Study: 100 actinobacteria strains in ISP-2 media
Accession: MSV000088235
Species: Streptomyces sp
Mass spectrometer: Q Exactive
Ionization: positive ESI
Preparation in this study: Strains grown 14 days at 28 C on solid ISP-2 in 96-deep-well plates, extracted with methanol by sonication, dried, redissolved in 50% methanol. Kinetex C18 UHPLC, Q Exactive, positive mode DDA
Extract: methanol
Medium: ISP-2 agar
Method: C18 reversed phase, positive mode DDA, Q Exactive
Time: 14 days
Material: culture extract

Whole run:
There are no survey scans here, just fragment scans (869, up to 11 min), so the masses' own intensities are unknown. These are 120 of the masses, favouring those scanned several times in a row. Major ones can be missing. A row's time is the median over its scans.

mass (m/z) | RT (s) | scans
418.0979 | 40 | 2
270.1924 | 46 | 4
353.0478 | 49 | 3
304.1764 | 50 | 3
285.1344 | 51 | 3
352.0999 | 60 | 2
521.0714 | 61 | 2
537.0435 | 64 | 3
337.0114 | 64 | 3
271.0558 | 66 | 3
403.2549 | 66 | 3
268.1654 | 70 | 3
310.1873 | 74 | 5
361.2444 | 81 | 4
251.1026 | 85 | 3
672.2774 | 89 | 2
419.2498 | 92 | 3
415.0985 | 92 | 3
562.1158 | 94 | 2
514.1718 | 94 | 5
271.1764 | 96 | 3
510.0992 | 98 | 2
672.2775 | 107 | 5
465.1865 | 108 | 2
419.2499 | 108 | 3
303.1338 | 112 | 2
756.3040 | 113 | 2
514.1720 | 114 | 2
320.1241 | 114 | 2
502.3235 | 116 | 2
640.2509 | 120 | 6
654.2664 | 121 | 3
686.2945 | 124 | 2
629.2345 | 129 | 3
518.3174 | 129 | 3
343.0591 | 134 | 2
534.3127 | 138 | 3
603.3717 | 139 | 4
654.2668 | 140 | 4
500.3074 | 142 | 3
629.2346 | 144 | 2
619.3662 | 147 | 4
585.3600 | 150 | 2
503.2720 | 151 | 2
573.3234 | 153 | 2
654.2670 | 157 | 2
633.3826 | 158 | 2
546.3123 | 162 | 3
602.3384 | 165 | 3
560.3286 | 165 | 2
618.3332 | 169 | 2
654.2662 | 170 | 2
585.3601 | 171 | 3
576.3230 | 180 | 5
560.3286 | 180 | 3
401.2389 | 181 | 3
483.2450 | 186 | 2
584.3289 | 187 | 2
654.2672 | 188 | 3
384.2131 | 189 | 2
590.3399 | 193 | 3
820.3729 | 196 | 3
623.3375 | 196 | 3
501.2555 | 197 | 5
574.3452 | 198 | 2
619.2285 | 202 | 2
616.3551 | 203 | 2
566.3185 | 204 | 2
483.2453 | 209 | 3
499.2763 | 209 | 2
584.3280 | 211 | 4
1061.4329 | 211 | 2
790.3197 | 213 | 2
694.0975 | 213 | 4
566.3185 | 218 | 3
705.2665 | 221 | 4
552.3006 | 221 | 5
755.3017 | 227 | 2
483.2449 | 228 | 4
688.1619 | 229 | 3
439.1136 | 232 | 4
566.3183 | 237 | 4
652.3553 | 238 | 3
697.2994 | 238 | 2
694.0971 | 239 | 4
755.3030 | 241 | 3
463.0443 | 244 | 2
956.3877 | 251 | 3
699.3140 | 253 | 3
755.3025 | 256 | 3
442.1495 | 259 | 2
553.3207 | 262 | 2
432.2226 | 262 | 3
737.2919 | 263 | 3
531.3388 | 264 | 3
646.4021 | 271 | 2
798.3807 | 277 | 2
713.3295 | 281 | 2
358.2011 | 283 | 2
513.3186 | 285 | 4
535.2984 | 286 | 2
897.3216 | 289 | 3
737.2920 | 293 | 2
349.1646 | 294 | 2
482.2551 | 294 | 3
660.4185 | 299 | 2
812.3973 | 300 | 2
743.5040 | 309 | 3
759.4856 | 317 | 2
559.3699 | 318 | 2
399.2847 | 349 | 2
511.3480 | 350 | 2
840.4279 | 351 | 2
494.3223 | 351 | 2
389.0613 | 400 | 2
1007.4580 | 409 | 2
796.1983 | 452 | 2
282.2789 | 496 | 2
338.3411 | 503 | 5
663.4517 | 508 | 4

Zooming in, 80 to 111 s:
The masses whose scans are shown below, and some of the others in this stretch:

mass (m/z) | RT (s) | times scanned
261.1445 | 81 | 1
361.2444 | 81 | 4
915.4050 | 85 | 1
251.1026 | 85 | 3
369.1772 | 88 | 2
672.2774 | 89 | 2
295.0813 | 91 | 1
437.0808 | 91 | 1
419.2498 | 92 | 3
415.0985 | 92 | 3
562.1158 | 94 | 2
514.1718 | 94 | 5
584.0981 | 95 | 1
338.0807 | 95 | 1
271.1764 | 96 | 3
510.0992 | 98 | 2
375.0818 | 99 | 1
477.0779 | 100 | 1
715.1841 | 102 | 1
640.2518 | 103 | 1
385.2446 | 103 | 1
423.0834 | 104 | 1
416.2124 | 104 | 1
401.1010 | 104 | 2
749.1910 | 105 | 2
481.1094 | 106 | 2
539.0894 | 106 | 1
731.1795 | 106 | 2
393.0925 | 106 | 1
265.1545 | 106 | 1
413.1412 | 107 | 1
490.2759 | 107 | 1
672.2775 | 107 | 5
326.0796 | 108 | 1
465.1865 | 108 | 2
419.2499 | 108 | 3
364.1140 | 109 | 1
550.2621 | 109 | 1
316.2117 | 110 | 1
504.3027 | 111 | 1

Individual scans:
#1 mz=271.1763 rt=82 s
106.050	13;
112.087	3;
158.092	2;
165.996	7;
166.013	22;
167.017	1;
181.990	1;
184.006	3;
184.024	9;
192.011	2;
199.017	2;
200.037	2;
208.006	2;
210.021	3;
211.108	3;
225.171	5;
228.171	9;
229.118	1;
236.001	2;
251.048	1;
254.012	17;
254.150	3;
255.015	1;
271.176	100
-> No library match. No formula scored well. Mass differences fit NH3 to 254.150, HNCO to 228.171, CH2O2 to 225.171. Fragments with one fitting formula: 158.092 C6H12N3O2+, 112.087 C5H10N3+, 106.050 C3H8NO3+.

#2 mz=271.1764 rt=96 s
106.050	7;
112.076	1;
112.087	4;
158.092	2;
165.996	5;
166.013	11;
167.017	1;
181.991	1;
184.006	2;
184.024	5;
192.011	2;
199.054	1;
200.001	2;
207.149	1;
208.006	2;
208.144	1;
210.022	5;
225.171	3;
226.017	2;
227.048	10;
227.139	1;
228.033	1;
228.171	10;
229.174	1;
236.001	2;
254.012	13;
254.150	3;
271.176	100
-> The ion is C12H23N4O3+. A better scan would help confirm this.

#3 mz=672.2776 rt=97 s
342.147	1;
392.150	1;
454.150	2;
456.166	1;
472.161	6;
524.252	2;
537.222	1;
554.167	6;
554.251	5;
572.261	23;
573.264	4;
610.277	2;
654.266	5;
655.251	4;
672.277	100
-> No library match. No formula scored well. Mass differences fit NH3 to 655.251, H2O to 654.266.

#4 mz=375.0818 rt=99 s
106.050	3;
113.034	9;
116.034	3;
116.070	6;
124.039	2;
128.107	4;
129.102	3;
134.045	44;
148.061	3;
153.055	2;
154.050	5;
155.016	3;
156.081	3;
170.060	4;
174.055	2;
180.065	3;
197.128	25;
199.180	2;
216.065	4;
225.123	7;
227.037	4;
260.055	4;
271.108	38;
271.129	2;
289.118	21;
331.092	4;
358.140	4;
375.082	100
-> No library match. No formula scored well. Fragments with one fitting formula: 156.081 C11H10N+, 124.039 C6H6NO2+, 116.070 C5H10NO2+, 116.034 C4H6NO3+, 113.034 C4H5N2O2+, 106.050 C3H8NO3+.

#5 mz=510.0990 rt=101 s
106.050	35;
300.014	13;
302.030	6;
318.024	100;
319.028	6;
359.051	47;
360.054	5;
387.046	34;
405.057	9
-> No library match. Formula candidates: C20H20N3O13+, score 0.11. Fragments with one fitting formula: 106.050 C3H8NO3+.

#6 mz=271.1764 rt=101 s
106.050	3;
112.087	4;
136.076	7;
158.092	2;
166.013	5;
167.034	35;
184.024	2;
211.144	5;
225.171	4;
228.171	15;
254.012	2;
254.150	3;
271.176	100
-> Ion formula probably C12H23N4O3+. A better scan would help confirm this.

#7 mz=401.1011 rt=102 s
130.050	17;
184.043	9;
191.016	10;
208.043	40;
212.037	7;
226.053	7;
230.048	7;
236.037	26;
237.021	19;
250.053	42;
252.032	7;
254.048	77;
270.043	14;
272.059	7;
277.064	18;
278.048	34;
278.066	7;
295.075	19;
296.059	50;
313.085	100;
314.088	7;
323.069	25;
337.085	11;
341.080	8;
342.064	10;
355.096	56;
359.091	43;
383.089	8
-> Likely formula C16H20N2O8S ([M+H]+, ion C16H21N2O8S+). Estimated probability 1.00. Class: Carboxylic acids and derivatives.
Ranked candidates for C16H20N2O8S [M+H]+:
CC(=O)NC(CSc1cc(CC(NC(C)=O)C(=O)O)cc(O)c1O)C(=O)O (in silico): 0.07
CC(=O)NC(CSc1c(CC(NC(C)=O)C(=O)O)ccc(O)c1O)C(=O)O (in silico): 0.03
none of these: 0.90
Assigned peaks:
383.089 = C16H19N2O7S+ (loss of H2O)
359.091 = C14H19N2O7S+ (loss of C2H2O)
355.096 = C15H19N2O6S+ (loss of CH2O2)
342.064 = C14H16NO7S+ (loss of C2H5NO)
341.080 = C14H17N2O6S+ (loss of C2H4O2)
337.085 = C15H17N2O5S+ (loss of CH2O2 + H2O)
323.069 = C14H15N2O5S+ (loss of C2H6O3)
313.085 = C13H17N2O5S+ (loss of C3H4O3)
296.059 = C13H14NO5S+ (loss of C3H7NO3)
295.075 = C13H15N2O4S+ (loss of C3H6O4)
278.048 = C13H12NO4S+ (loss of C3H9NO4)
277.064 = C13H13N2O3S+ (loss of C3H8O5)
272.059 = C11H14NO5S+ (loss of C5H7NO3)
270.043 = C11H12NO5S+ (loss of C5H9NO3)
254.048 = C11H12NO4S+ (loss of C5H9NO4)
252.032 = C11H10NO4S+ (loss of C5H11NO4)
250.053 = C12H12NO3S+ (loss of C4H9NO5)
237.021 = C11H9O4S+ (loss of C5H12N2O4)
236.037 = C11H10NO3S+ (loss of C5H11NO5)
230.048 = C9H12NO4S+ (loss of C7H9NO4)
226.053 = C10H12NO3S+ (loss of C6H9NO5)
212.037 = C9H10NO3S+ (loss of C7H11NO5)
208.043 = C10H10NO2S+ (loss of C6H11NO6)
191.016 = C10H7O2S+
184.043 = C8H10NO2S+
130.050 = C5H8NO3+

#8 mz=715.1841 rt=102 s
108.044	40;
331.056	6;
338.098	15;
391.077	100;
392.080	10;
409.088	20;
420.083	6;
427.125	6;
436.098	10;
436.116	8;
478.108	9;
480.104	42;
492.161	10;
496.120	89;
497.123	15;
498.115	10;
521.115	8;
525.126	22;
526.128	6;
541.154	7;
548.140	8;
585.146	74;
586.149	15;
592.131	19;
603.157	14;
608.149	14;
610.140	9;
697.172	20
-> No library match. No formula scored well. Mass differences fit H2O to 697.172, C12H20O10 to 391.077.

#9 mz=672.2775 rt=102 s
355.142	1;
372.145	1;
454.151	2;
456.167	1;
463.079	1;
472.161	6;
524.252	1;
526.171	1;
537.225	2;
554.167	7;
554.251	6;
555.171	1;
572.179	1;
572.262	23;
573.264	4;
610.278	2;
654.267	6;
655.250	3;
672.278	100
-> Level 4: C31H38FN7O9 | [M+H]+.
Assigned peaks:
672.278 = C31H39FN7O9+ (precursor)
655.250 = C31H36FN6O9+ (loss of NH3)
654.267 = C31H37FN7O8+ (loss of H2O)
610.278 = C30H37FN7O6+ (loss of CH2O3)
572.179 = C26H27FN5O9+ (loss of C5H12N2)
554.167 = C26H25FN5O8+ (loss of C5H14N2O)

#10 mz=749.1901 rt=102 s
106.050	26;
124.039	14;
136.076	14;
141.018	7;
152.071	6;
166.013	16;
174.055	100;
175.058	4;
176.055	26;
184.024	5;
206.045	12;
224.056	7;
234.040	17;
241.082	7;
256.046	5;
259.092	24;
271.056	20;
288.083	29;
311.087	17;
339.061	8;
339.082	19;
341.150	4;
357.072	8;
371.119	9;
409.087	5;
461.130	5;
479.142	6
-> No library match. No formula scored well. Fragments with one fitting formula: 136.076 C8H10NO+, 124.039 C6H6NO2+, 106.050 C3H8NO3+.

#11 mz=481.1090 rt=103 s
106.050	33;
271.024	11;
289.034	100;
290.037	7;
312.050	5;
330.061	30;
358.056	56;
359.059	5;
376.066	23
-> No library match. Formula candidates: C20H21N2O12+, score 0.54. The first would be C20H20N2O12 as [M+H]+. Assuming C20H21N2O12+: assigned ions: 376.066 C17H14NO9+, 358.056 C17H12NO8+, 330.061 C16H12NO7+, 312.050 C16H10NO6+, 289.034 C14H9O7+, 106.050 C3H8NO3+.

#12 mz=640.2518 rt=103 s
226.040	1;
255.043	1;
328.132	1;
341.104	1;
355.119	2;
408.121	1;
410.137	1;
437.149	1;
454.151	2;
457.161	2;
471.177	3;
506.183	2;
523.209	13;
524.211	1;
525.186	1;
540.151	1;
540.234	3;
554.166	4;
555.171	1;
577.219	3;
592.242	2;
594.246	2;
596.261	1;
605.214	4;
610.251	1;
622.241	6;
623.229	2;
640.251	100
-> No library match. No formula scored well. Mass differences fit H2O to 622.241, H2O + NH3 to 605.214, CO2 to 596.261, CH2O2 to 594.246.

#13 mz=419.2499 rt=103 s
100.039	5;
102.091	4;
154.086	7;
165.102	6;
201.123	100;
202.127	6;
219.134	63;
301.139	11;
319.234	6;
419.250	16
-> Tentatively bisucaberin B, NCCCCCN(O)C(=O)CCC(=O)NCCCCCN(O)C(=O)CCC(=O)O (C18H34N4O7, [M+H]+). Estimated probability 0.54.
Ranked candidates for C18H34N4O7 [M+H]+:
bisucaberin B, NCCCCCN(O)C(=O)CCC(=O)NCCCCCN(O)C(=O)CCC(=O)O: 0.54
none of these: 0.46
Assigned peaks:
419.250 = C18H35N4O7+ (precursor)
319.234 = C14H31N4O4+ (loss of C4H4O3)
301.139 = C13H21N2O6+ (loss of C5H14N2O)
219.134 = C9H19N2O4+
165.102 = C9H13N2O+
154.086 = C8H12NO2+
102.091 = C5H12NO+
100.039 = C4H6NO2+

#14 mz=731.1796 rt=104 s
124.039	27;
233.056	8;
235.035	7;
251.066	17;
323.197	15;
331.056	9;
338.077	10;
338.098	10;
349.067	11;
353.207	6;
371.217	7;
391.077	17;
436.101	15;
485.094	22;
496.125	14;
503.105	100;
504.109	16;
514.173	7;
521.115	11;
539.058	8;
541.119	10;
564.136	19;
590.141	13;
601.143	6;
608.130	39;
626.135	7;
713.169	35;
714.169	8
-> Ion formula probably C32H36NaO18+. A better scan would help confirm this. Estimated probability 0.79.
Assigned peaks:
713.169 = C32H34NaO17+ (loss of H2O)
601.143 = C25H29O17+ (loss of C7H7NaO)
521.115 = C20H25O16+
503.105 = C20H23O15+
485.094 = C20H21O14+
436.101 = C20H20O11+•
353.207 = C21H30NaO3+
349.067 = C18H14NaO6+
323.197 = C20H28NaO2+

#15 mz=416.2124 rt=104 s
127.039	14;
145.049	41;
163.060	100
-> Likely formula C16H30O11 ([M+NH4]+, ion C16H34NO11+). Estimated probability 0.98.
Ranked candidates for C16H30O11 [M+NH4]+:
CCCCOC1OC(CO)C(OC2OC(CO)C(O)C(O)C2O)C(O)C1O: 0.09
CC(C)(C)OC1OC(COC2OC(CO)C(O)C(O)C2O)C(O)C(O)C1O: 0.04
none of these: 0.87
Assigned peaks:
163.060 = C6H11O5+
145.049 = C6H9O4+
127.039 = C6H7O3+

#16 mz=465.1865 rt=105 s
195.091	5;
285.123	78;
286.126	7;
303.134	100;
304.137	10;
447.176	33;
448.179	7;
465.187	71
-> Likely formula C22H28N2O9 ([M+H]+, ion C22H29N2O9+). Estimated probability 0.98.
Assigned peaks:
465.187 = C22H29N2O9+ (precursor)
447.176 = C22H27N2O8+ (loss of H2O)
303.134 = C16H19N2O4+ (loss of C6H10O5)
285.123 = C16H17N2O3+ (loss of C6H12O6)
195.091 = C13H11N2+

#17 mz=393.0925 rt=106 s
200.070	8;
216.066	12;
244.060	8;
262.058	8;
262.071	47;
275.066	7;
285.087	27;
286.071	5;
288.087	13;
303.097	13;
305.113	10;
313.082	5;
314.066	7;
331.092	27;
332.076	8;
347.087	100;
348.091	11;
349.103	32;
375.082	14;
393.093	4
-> Ion formula probably C17H17N2O9+. Estimated probability 0.60.
Assigned peaks:
393.093 = C17H17N2O9+ (precursor)
375.082 = C17H15N2O8+ (loss of H2O)
349.103 = C16H17N2O7+ (loss of CO2)
347.087 = C16H15N2O7+ (loss of CH2O2)
332.076 = C16H14NO7+ (loss of CH3NO2)
331.092 = C16H15N2O6+ (loss of CH2O3)
314.066 = C16H12NO6+ (loss of CH5NO3)
313.082 = C16H13N2O5+ (loss of CH4O4)
305.113 = C15H17N2O5+ (loss of C2O4)
303.097 = C15H15N2O5+ (loss of C2H2O4)
288.087 = C15H14NO5+ (loss of C2H3NO4)
286.071 = C15H12NO5+ (loss of C2H5NO4)
285.087 = C15H13N2O4+ (loss of C2H4O5)
275.066 = C13H11N2O5+ (loss of C4H6O4)
262.071 = C13H12NO5+ (loss of C4H5NO4)
244.060 = C13H10NO4+ (loss of C4H7NO5)
216.066 = C12H10NO3+ (loss of C5H7NO6)
200.070 = C12H10NO2+ (loss of C5H7NO7)

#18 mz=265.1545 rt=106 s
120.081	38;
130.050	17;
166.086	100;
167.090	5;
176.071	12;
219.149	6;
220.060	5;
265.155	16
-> The ion is C14H21N2O3+. Estimated probability 1.00. Class: Carboxylic acids and derivatives.
Assigned peaks:
265.155 = C14H21N2O3+ (precursor)
219.149 = C13H19N2O+ (loss of CH2O2)
176.071 = C10H10NO2+ (loss of C4H11NO)
166.086 = C9H12NO2+ (loss of C5H9NO)
130.050 = C5H8NO3+ (loss of C9H13N)
120.081 = C8H10N+ (loss of C6H11NO3)

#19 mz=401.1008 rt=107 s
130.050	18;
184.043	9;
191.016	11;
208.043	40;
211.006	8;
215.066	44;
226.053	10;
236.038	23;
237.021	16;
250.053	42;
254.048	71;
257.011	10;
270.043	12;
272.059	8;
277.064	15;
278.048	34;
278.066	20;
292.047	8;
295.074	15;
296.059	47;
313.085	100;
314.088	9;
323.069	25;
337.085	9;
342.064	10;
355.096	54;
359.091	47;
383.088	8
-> Likely formula C16H20N2O8S ([M+H]+, ion C16H21N2O8S+). Estimated probability 0.98.
Ranked candidates for C16H20N2O8S [M+H]+:
CC(=O)NC(CSc1cc(CC(NC(C)=O)C(=O)O)cc(O)c1O)C(=O)O (in silico): 0.07
CC(=O)NC(CSc1c(CC(NC(C)=O)C(=O)O)ccc(O)c1O)C(=O)O (in silico): 0.03
none of these: 0.90
Assigned peaks:
359.091 = C14H19N2O7S+ (loss of C2H2O)
355.096 = C15H19N2O6S+ (loss of CH2O2)
342.064 = C14H16NO7S+ (loss of C2H5NO)
337.085 = C15H17N2O5S+ (loss of CH2O2 + H2O)
323.069 = C14H15N2O5S+ (loss of C2H6O3)
313.085 = C13H17N2O5S+ (loss of C3H4O3)
296.059 = C13H14NO5S+ (loss of C3H7NO3)
295.074 = C13H15N2O4S+ (loss of C3H6O4)
292.047 = C10H14NO7S+ (loss of C6H7NO)
278.066 = C13H12NO6+ (loss of C3H9NO2S)
278.048 = C13H12NO4S+ (loss of C3H9NO4)
277.064 = C13H13N2O3S+ (loss of C3H8O5)
272.059 = C11H14NO5S+ (loss of C5H7NO3)
270.043 = C11H12NO5S+ (loss of C5H9NO3)
257.011 = C10H9O6S+ (loss of C6H12N2O2)
254.048 = C11H12NO4S+ (loss of C5H9NO4)
250.053 = C12H12NO3S+ (loss of C4H9NO5)
237.021 = C11H9O4S+ (loss of C5H12N2O4)
236.038 = C11H10NO3S+ (loss of C5H11NO5)
226.053 = C10H12NO3S+ (loss of C6H9NO5)
215.066 = C8H11N2O5+ (loss of C8H10O3S)
211.006 = C9H7O4S+ (loss of C7H14N2O4)
208.043 = C10H10NO2S+ (loss of C6H11NO6)
191.016 = C10H7O2S+
184.043 = C8H10NO2S+
130.050 = C5H8NO3+

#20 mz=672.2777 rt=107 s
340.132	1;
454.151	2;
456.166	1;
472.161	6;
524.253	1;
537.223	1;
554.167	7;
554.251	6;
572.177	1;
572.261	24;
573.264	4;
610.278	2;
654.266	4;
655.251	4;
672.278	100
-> C31H39FN7O9+ fits the precursor's mass; [M+H]+ of C31H38FN7O9. Structure not assigned.
Assigned peaks:
672.278 = C31H39FN7O9+ (precursor)
655.251 = C31H36FN6O9+ (loss of NH3)
654.266 = C31H37FN7O8+ (loss of H2O)
610.278 = C30H37FN7O6+ (loss of CH2O3)
572.177 = C26H27FN5O9+ (loss of C5H12N2)
554.167 = C26H25FN5O8+ (loss of C5H14N2O)

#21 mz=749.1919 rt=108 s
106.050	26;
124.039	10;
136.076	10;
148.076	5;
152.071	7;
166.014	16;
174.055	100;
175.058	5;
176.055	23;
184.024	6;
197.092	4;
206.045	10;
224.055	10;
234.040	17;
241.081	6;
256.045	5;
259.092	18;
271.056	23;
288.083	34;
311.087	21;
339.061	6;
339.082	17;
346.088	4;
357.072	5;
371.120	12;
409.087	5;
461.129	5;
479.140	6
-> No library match. No formula scored well. Fragments with one fitting formula: 124.039 C6H6NO2+, 106.050 C3H8NO3+.

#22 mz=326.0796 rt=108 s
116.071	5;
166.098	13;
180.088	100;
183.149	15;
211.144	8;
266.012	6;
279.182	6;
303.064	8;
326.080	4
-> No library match. No formula scored well.

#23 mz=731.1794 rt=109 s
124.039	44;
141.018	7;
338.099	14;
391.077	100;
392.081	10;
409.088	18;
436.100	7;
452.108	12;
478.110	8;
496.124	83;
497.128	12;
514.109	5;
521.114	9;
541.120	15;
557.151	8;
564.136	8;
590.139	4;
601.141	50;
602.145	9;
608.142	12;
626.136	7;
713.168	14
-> Ion formula probably C32H36NaO18+. Estimated probability 0.83.
Assigned peaks:
713.168 = C32H34NaO17+ (loss of H2O)
601.141 = C25H29O17+ (loss of C7H7NaO)
557.151 = C24H29O15+ (loss of C8H7NaO3)
541.120 = C23H25O15+ (loss of C9H11NaO3)
496.124 = C22H24O13+•
409.088 = C20H18NaO8+
141.018 = C6H5O4+

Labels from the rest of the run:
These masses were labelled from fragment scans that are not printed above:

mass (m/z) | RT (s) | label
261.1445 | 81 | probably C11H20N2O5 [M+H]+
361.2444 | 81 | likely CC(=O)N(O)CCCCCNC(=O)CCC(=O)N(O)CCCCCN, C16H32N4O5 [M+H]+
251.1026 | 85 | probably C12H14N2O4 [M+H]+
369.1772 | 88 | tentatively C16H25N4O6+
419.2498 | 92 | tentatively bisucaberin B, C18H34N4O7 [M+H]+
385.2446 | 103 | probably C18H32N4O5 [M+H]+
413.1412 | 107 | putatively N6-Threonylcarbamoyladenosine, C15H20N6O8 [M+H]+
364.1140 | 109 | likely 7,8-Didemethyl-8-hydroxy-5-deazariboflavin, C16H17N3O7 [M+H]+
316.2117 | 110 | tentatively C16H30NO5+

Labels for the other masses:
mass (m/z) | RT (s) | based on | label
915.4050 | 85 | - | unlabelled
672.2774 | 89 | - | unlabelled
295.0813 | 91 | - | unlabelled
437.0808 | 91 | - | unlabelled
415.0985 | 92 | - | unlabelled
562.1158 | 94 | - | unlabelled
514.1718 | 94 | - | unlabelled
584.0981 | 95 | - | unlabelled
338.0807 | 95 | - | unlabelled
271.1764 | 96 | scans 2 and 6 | probably C12H23N4O3+
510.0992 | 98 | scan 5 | unlabelled
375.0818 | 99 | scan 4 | unlabelled
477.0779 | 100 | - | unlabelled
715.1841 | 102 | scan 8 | unlabelled
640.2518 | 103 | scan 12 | unlabelled
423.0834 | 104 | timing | probably [M+Na]+ of the molecule that gives 401.1010 (C16H20N2O8S)
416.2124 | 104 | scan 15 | probably C16H30O11 [M+NH4]+
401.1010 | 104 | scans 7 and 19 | probably C16H20N2O8S [M+H]+
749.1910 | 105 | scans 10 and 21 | unlabelled
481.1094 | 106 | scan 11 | unlabelled
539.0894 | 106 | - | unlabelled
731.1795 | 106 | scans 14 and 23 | tentatively C32H36NaO18+
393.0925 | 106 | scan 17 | tentatively C17H17N2O9+
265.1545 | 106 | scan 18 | C14H21N2O3+
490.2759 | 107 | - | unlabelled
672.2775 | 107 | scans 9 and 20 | probably C31H38FN7O9 [M+H]+
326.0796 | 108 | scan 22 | unlabelled
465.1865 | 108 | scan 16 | probably C22H28N2O9 [M+H]+
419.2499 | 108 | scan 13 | tentatively bisucaberin B, C18H34N4O7 [M+H]+
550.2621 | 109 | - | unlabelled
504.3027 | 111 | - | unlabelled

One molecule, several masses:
- At 104 s, 2 masses probably come from one molecule, C16H20N2O8S: 401.1010 [M+H]+ and 423.0834 [M+Na]+.